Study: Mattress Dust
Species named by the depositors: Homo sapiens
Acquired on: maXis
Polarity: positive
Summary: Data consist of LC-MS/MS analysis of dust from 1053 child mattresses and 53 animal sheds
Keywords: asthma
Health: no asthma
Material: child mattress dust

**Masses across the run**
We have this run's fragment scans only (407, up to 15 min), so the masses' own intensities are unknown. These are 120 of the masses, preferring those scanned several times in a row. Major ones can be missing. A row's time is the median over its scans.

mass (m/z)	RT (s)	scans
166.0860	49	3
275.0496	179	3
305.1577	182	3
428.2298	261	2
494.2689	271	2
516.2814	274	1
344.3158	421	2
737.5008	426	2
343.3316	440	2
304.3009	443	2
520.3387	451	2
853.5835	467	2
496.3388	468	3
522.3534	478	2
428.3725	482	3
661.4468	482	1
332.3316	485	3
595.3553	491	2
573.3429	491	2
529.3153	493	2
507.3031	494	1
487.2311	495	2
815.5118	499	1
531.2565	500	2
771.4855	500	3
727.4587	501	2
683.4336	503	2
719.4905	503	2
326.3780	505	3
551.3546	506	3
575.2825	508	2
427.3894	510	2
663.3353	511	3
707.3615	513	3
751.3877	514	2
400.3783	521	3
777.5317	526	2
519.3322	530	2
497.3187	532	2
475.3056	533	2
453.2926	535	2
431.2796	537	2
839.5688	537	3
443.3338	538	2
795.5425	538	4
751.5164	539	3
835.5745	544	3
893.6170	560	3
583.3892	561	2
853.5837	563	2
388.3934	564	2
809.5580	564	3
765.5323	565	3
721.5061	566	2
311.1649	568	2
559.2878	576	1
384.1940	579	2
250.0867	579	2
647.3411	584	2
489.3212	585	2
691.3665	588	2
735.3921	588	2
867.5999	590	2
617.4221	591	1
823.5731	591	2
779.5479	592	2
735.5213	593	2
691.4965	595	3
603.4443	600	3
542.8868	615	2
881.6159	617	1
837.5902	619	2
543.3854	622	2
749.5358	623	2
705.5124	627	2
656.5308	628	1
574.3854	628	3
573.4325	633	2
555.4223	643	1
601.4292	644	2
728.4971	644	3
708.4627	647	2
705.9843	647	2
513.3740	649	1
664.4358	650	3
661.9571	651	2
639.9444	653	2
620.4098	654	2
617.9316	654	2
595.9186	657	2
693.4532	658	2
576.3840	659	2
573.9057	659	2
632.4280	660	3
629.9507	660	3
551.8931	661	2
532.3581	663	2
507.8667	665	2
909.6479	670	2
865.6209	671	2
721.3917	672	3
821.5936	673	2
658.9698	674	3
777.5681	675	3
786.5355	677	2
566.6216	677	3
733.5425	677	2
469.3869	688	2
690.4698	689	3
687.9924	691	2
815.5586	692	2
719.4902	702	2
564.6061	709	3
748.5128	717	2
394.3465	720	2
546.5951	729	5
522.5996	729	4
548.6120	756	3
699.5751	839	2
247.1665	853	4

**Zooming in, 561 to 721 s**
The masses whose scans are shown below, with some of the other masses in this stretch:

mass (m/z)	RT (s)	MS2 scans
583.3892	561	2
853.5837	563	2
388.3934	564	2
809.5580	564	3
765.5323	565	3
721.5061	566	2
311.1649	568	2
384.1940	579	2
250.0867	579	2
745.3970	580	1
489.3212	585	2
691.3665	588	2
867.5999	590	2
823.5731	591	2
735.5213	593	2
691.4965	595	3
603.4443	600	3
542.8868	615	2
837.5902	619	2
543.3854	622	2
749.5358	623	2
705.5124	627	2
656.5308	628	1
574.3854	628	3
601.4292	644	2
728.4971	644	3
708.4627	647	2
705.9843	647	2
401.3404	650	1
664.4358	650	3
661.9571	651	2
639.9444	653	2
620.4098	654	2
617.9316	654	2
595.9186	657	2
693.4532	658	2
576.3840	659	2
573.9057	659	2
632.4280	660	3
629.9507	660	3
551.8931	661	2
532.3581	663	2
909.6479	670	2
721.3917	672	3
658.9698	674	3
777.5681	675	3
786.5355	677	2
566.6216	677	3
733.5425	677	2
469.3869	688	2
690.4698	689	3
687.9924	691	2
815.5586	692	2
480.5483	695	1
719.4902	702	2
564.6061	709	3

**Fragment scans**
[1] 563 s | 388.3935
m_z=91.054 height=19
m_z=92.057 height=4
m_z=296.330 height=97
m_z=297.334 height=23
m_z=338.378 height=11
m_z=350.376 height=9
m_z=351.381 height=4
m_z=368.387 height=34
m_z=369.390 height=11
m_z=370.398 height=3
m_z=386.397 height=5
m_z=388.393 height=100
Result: [M]+ of C27H50N: N-Benzyldimethylstearyl ammonium, CCCCCCCCCCCCCCCCCC[N+](C)(C)Cc1ccccc1, or an isomer much like it. Confidence 0.99. Likely class: Benzene and substituted derivatives.
Peaks:
  91.054: C7H7+
  296.330: C20H42N+ (C7H8 lost)
  338.378: C23H48N+ (C4H2 lost)
  350.376: C24H48N+ (C3H2 lost)
  388.393: C27H50N+ (precursor)

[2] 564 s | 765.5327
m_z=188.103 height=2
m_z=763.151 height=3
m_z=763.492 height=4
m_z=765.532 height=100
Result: Composition C38H78NaO13+; not identified further. Another ion of the same compound would help confirm this.

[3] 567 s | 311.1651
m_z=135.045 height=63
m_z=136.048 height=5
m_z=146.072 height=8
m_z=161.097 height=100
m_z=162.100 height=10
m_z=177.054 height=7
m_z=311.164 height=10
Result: Avobenzone, C20H22O3, [M+H]+, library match (level 2). SMILES COc1ccc(C(=O)CC(=O)c2ccc(C(C)(C)C)cc2)cc1. (Linear 1,3-diarylpropanoids).
Peaks:
  135.045: C8H7O2+ methylenedioxybenzyl or methoxybenzoyl
  161.097: C11H13O+ (piece *C(=O)c1ccc(C(C)(C)C)cc1)
  177.054: C10H9O3+ (piece *C(=O)CC(=O)c1ccc(OC)cc1)
  311.164: C20H23O3+ (precursor)

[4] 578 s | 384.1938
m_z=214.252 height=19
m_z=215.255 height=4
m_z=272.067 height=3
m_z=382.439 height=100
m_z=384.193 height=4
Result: Composition C24H27NNaO2+; not identified further. Another ion of the same compound would help confirm this. Much of the strong signal is not assigned to this ion.

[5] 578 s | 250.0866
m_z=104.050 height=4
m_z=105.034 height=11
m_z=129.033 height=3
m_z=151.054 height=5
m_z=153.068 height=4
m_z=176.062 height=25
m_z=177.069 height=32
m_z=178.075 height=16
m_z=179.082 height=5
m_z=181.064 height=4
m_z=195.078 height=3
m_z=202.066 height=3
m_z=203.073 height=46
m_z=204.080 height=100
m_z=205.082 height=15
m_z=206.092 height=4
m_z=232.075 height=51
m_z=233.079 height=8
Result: C16H11NO2, [M+H]+: 2-Cyano-3,3-diphenylacrylic acid or an isomer (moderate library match). N#CC(C(=O)O)=C(c1ccccc1)c1ccccc1.
Peaks:
  105.034: C7H5O+
  177.069: C14H9+ (C2H3NO2 lost)
  204.080: C15H10N+ (CH2O2 lost)
  232.075: C16H10NO+ (H2O lost)

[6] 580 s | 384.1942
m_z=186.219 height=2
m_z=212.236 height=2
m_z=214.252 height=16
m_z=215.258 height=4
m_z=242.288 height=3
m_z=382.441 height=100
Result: Ion formula probably C24H27NNaO2+. Another ion of the same compound would help confirm this. Much of the strong signal is not assigned to this ion.

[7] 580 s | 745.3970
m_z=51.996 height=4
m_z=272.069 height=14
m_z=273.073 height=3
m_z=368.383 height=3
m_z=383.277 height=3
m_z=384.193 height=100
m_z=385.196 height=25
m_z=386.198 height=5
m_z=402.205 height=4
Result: Composition C48H54N2NaO4+; not identified further. Confidence 0.92. Likely class: Benzene and substituted derivatives.

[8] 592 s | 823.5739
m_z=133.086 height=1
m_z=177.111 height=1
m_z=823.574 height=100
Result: Ion formula probably C41H84NaO14+. Confidence 0.60.
Peaks:
  133.086: C6H13O3+
  177.111: C8H17O4+
  823.574: C41H84NaO14+ (precursor)
Structure candidates for C41H84O14 [M+Na]+, most likely first:
  CCCCCCCCCCCCCCCOCCOCCOCCOCCOCCOCCOCCOCCOCCOCCOCCOCCOCCO 42%
  none of these 58%

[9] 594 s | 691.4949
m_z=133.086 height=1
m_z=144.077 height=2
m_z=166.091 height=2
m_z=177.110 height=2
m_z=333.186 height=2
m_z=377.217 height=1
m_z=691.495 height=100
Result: Ion C35H72NaO11+, likely [M+Na]+ of C35H72O11; structure open. Confidence 0.80. Likely class: Organooxygen compounds.
Peaks:
  133.086: C6H13O3+
  177.110: C8H17O4+
  691.495: C35H72NaO11+ (precursor)
Structure candidates for C35H72O11 [M+Na]+, most likely first:
  CCCCCCCCCCCCCCCOCCOCCOCCOCCOCCOCCOCCOCCOCCOCCO 45%
  CCCCCCCCCCCCCOCCOCCOCCOCCOCCOCCOCCOCCOCCOCCOCC 9%
  CCCCCCCCCCCCOCC(C)OCC(C)OCC(C)OCCOCCOCCOCCOCCOCCOCCO 5%
  none of these 41%

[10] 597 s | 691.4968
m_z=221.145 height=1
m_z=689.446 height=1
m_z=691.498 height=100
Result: Ion formula probably C35H72NaO11+. A better scan would help confirm this.

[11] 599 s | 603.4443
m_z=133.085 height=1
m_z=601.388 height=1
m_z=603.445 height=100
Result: Ion C31H64NaO9+, likely [M+Na]+ of C31H64O9; structure open. A better scan would help confirm this. Confidence 0.77.
Structure candidates for C31H64O9 [M+Na]+, most likely first:
  CCCCCCCCCCCCCOCCOCCOCCOCCOCCOCCOCCOCCOCC 12%
  CCCCCCCCCCCCCCCOCCOCCOCCOCCOCCOCCOCCOCCO 4%
  CCCCCCCCCCCCOCC(C)OCC(C)OCC(C)OCCOCCOCCOCCOCCO 3%
  none of these 81%

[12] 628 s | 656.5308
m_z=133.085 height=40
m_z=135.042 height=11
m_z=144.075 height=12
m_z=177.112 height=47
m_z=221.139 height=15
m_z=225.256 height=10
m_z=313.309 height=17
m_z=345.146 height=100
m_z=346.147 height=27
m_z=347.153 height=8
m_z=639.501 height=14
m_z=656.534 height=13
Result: Ion C34H74NO10+, likely [M+NH4]+ of C34H70O10; structure open.

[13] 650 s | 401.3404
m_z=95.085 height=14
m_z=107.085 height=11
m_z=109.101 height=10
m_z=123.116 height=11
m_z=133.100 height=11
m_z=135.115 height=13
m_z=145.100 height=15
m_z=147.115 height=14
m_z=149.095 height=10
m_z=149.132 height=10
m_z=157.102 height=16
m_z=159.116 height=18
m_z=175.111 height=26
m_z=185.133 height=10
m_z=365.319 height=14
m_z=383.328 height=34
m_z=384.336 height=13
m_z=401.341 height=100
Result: Ion C27H45O2+, likely [M+H]+ of C27H44O2; structure open. Confidence 0.93. Likely class: Steroids and steroid derivatives.
Peaks:
  95.085: C7H11+
  107.085: C8H11+
  109.101: C8H13+
  123.116: C9H15+
  133.100: C10H13+
  135.115: C10H15+
  145.100: C11H13+
  147.115: C11H15+
  149.095: C10H13O+
  149.132: C11H17+
  157.102: C12H13+
  159.116: C12H15+
  175.111: C12H15O+
  185.133: C14H17+
  365.319: C27H41+ (2 H2O lost)
  383.328: C27H43O+ (H2O lost)
  401.341: C27H45O2+ (precursor)

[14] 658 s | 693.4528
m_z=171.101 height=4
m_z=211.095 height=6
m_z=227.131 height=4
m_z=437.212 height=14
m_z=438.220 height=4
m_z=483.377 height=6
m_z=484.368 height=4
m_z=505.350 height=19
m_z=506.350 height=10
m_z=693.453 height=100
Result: Ion formula probably C37H66NaO10+.
Peaks:
  171.101: C9H15O3+
  437.212: C21H34NaO8+
  483.377: C30H52NaO3+
  693.453: C37H66NaO10+ (precursor)

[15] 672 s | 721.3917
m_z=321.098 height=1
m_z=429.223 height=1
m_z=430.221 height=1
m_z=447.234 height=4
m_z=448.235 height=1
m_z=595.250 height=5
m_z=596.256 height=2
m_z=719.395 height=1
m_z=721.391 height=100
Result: Tentative formulas, best first: C42H57O10+ 0.15.

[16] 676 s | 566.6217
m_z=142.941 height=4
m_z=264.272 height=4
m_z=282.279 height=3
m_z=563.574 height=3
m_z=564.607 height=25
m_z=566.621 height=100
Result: Ion formula probably C38H80NO+. A better scan would help confirm this.

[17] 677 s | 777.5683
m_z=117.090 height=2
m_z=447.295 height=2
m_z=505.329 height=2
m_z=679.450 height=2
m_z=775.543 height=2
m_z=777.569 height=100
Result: Tentatively CCCCCCCCCCCCCCCCCCOCCOCCOCCOCCOCCOCCOCCOCCOCCOCCOCCO or a related isomer (C40H82O12, [M+Na]+). Another ion of the same compound would help confirm this. Confidence 0.51.
Peaks:
  117.090: C6H13O2+
  447.295: C21H44NaO8+
  505.329: C24H50NaO9+
  777.569: C40H82NaO12+ (precursor)

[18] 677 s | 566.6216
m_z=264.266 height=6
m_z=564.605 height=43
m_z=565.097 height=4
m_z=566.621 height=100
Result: Ion formula probably C38H80NO+. A better scan would help confirm this.

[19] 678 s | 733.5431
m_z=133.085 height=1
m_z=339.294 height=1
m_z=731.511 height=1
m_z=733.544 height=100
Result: Ion formula probably C38H78NaO11+. A better scan would help confirm this.

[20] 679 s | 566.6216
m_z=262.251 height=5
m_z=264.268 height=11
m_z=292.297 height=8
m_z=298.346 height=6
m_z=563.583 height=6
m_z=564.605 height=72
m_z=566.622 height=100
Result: Ion formula probably C38H80NO+. A better scan would help confirm this.

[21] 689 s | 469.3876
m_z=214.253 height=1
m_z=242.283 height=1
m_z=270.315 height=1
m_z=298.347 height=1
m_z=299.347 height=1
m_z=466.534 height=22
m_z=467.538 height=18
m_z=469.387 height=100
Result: Ion formula probably C26H54NaO5+. Another ion of the same compound would help confirm this.

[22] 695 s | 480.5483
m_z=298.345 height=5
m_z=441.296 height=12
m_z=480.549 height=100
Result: Ion formula probably C33H70N+. A better scan would help confirm this.

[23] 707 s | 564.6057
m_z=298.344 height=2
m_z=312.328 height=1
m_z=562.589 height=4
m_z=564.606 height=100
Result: Composition C38H78NO+; not identified further.

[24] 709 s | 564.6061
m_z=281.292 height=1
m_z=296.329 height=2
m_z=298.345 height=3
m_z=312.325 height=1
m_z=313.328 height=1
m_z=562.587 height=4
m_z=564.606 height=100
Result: Ion formula probably C38H78NO+. Confidence 0.72.
Peaks:
  296.329: C20H42N+
  298.345: C20H44N+
  312.325: C20H42NO+
  564.606: C38H78NO+ (precursor)
Structure candidates, most likely first:
  dimethyl-octadecanoyl-octadecylazanium, CCCCCCCCCCCCCCCCCC[N+](C)(C)C(=O)CCCCCCCCCCCCCCCCC as [M]+ 16%
  N-octadecylicosanamide, CCCCCCCCCCCCCCCCCCCC(=O)NCCCCCCCCCCCCCCCCCC as [M+H]+ 4%
  none of these 80%

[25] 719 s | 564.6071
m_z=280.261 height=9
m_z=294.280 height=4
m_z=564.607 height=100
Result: Ion formula probably C38H78NO+. A better scan would help confirm this.

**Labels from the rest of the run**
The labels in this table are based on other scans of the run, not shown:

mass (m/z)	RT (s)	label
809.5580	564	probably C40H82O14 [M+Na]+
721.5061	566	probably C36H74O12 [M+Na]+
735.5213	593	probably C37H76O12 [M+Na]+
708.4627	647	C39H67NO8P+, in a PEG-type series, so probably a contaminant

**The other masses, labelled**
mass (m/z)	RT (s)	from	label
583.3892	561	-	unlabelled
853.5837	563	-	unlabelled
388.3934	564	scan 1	N-Benzyldimethylstearyl ammonium or an isomer, C27H50N [M]+, usually a lab contaminant
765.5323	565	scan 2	probably C38H78NaO13+
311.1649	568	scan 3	putatively Avobenzone, C20H22O3 [M+H]+
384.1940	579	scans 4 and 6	probably C24H27NNaO2+ (the spectrum may be mixed)
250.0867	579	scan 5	tentatively 2-Cyano-3,3-diphenylacrylic acid or an isomer, C16H11NO2 [M+H]+
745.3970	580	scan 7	C48H54N2NaO4+
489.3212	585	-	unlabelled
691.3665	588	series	likely a PEG-type polymer or detergent, in a series 44.026 Da apart in neutral mass
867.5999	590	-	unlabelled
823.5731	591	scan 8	tentatively C41H84NaO14+
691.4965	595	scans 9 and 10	probably C35H72O11 [M+Na]+
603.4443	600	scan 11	probably C31H64O9 [M+Na]+
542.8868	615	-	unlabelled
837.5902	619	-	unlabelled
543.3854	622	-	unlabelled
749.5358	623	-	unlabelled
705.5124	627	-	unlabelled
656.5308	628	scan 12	probably C34H70O10 [M+NH4]+
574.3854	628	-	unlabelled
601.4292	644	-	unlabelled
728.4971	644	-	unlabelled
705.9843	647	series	likely a PEG-type polymer or detergent, in a series 44.026 Da apart in neutral mass
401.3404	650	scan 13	probably C27H44O2 [M+H]+
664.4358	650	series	likely a PEG-type polymer or detergent, in a series 44.026 Da apart in neutral mass
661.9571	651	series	likely a PEG-type polymer or detergent, in a series 44.026 Da apart in neutral mass
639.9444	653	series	likely a PEG-type polymer or detergent, in a series 44.026 Da apart in neutral mass
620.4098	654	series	likely a PEG-type polymer or detergent, in a series 44.026 Da apart in neutral mass
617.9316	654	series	likely a PEG-type polymer or detergent, in a series 44.026 Da apart in neutral mass
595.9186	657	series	likely a PEG-type polymer or detergent, in a series 44.026 Da apart in neutral mass
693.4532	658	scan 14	tentatively C37H66NaO10+
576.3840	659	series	likely a PEG-type polymer or detergent, in a series 44.026 Da apart in neutral mass
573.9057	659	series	likely a PEG-type polymer or detergent, in a series 44.026 Da apart in neutral mass
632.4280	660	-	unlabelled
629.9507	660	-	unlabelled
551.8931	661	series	likely a PEG-type polymer or detergent, in a series 44.026 Da apart in neutral mass
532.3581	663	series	likely a PEG-type polymer or detergent, in a series 44.026 Da apart in neutral mass
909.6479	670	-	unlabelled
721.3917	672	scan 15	unlabelled
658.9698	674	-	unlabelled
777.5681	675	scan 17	tentatively CCCCCCCCCCCCCCCCCCOCCOCCOCCOCCOCCOCCOCCOCCOCCOCCOCCO or an isomer, C40H82O12 [M+Na]+, usually a lab contaminant
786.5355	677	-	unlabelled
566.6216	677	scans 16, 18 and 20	tentatively C38H80NO+
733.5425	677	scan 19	tentatively C38H78NaO11+
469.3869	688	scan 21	tentatively C26H54NaO5+
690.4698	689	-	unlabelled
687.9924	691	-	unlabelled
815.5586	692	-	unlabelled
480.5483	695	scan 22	tentatively C33H70N+
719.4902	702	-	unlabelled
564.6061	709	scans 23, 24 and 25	probably C38H78NO+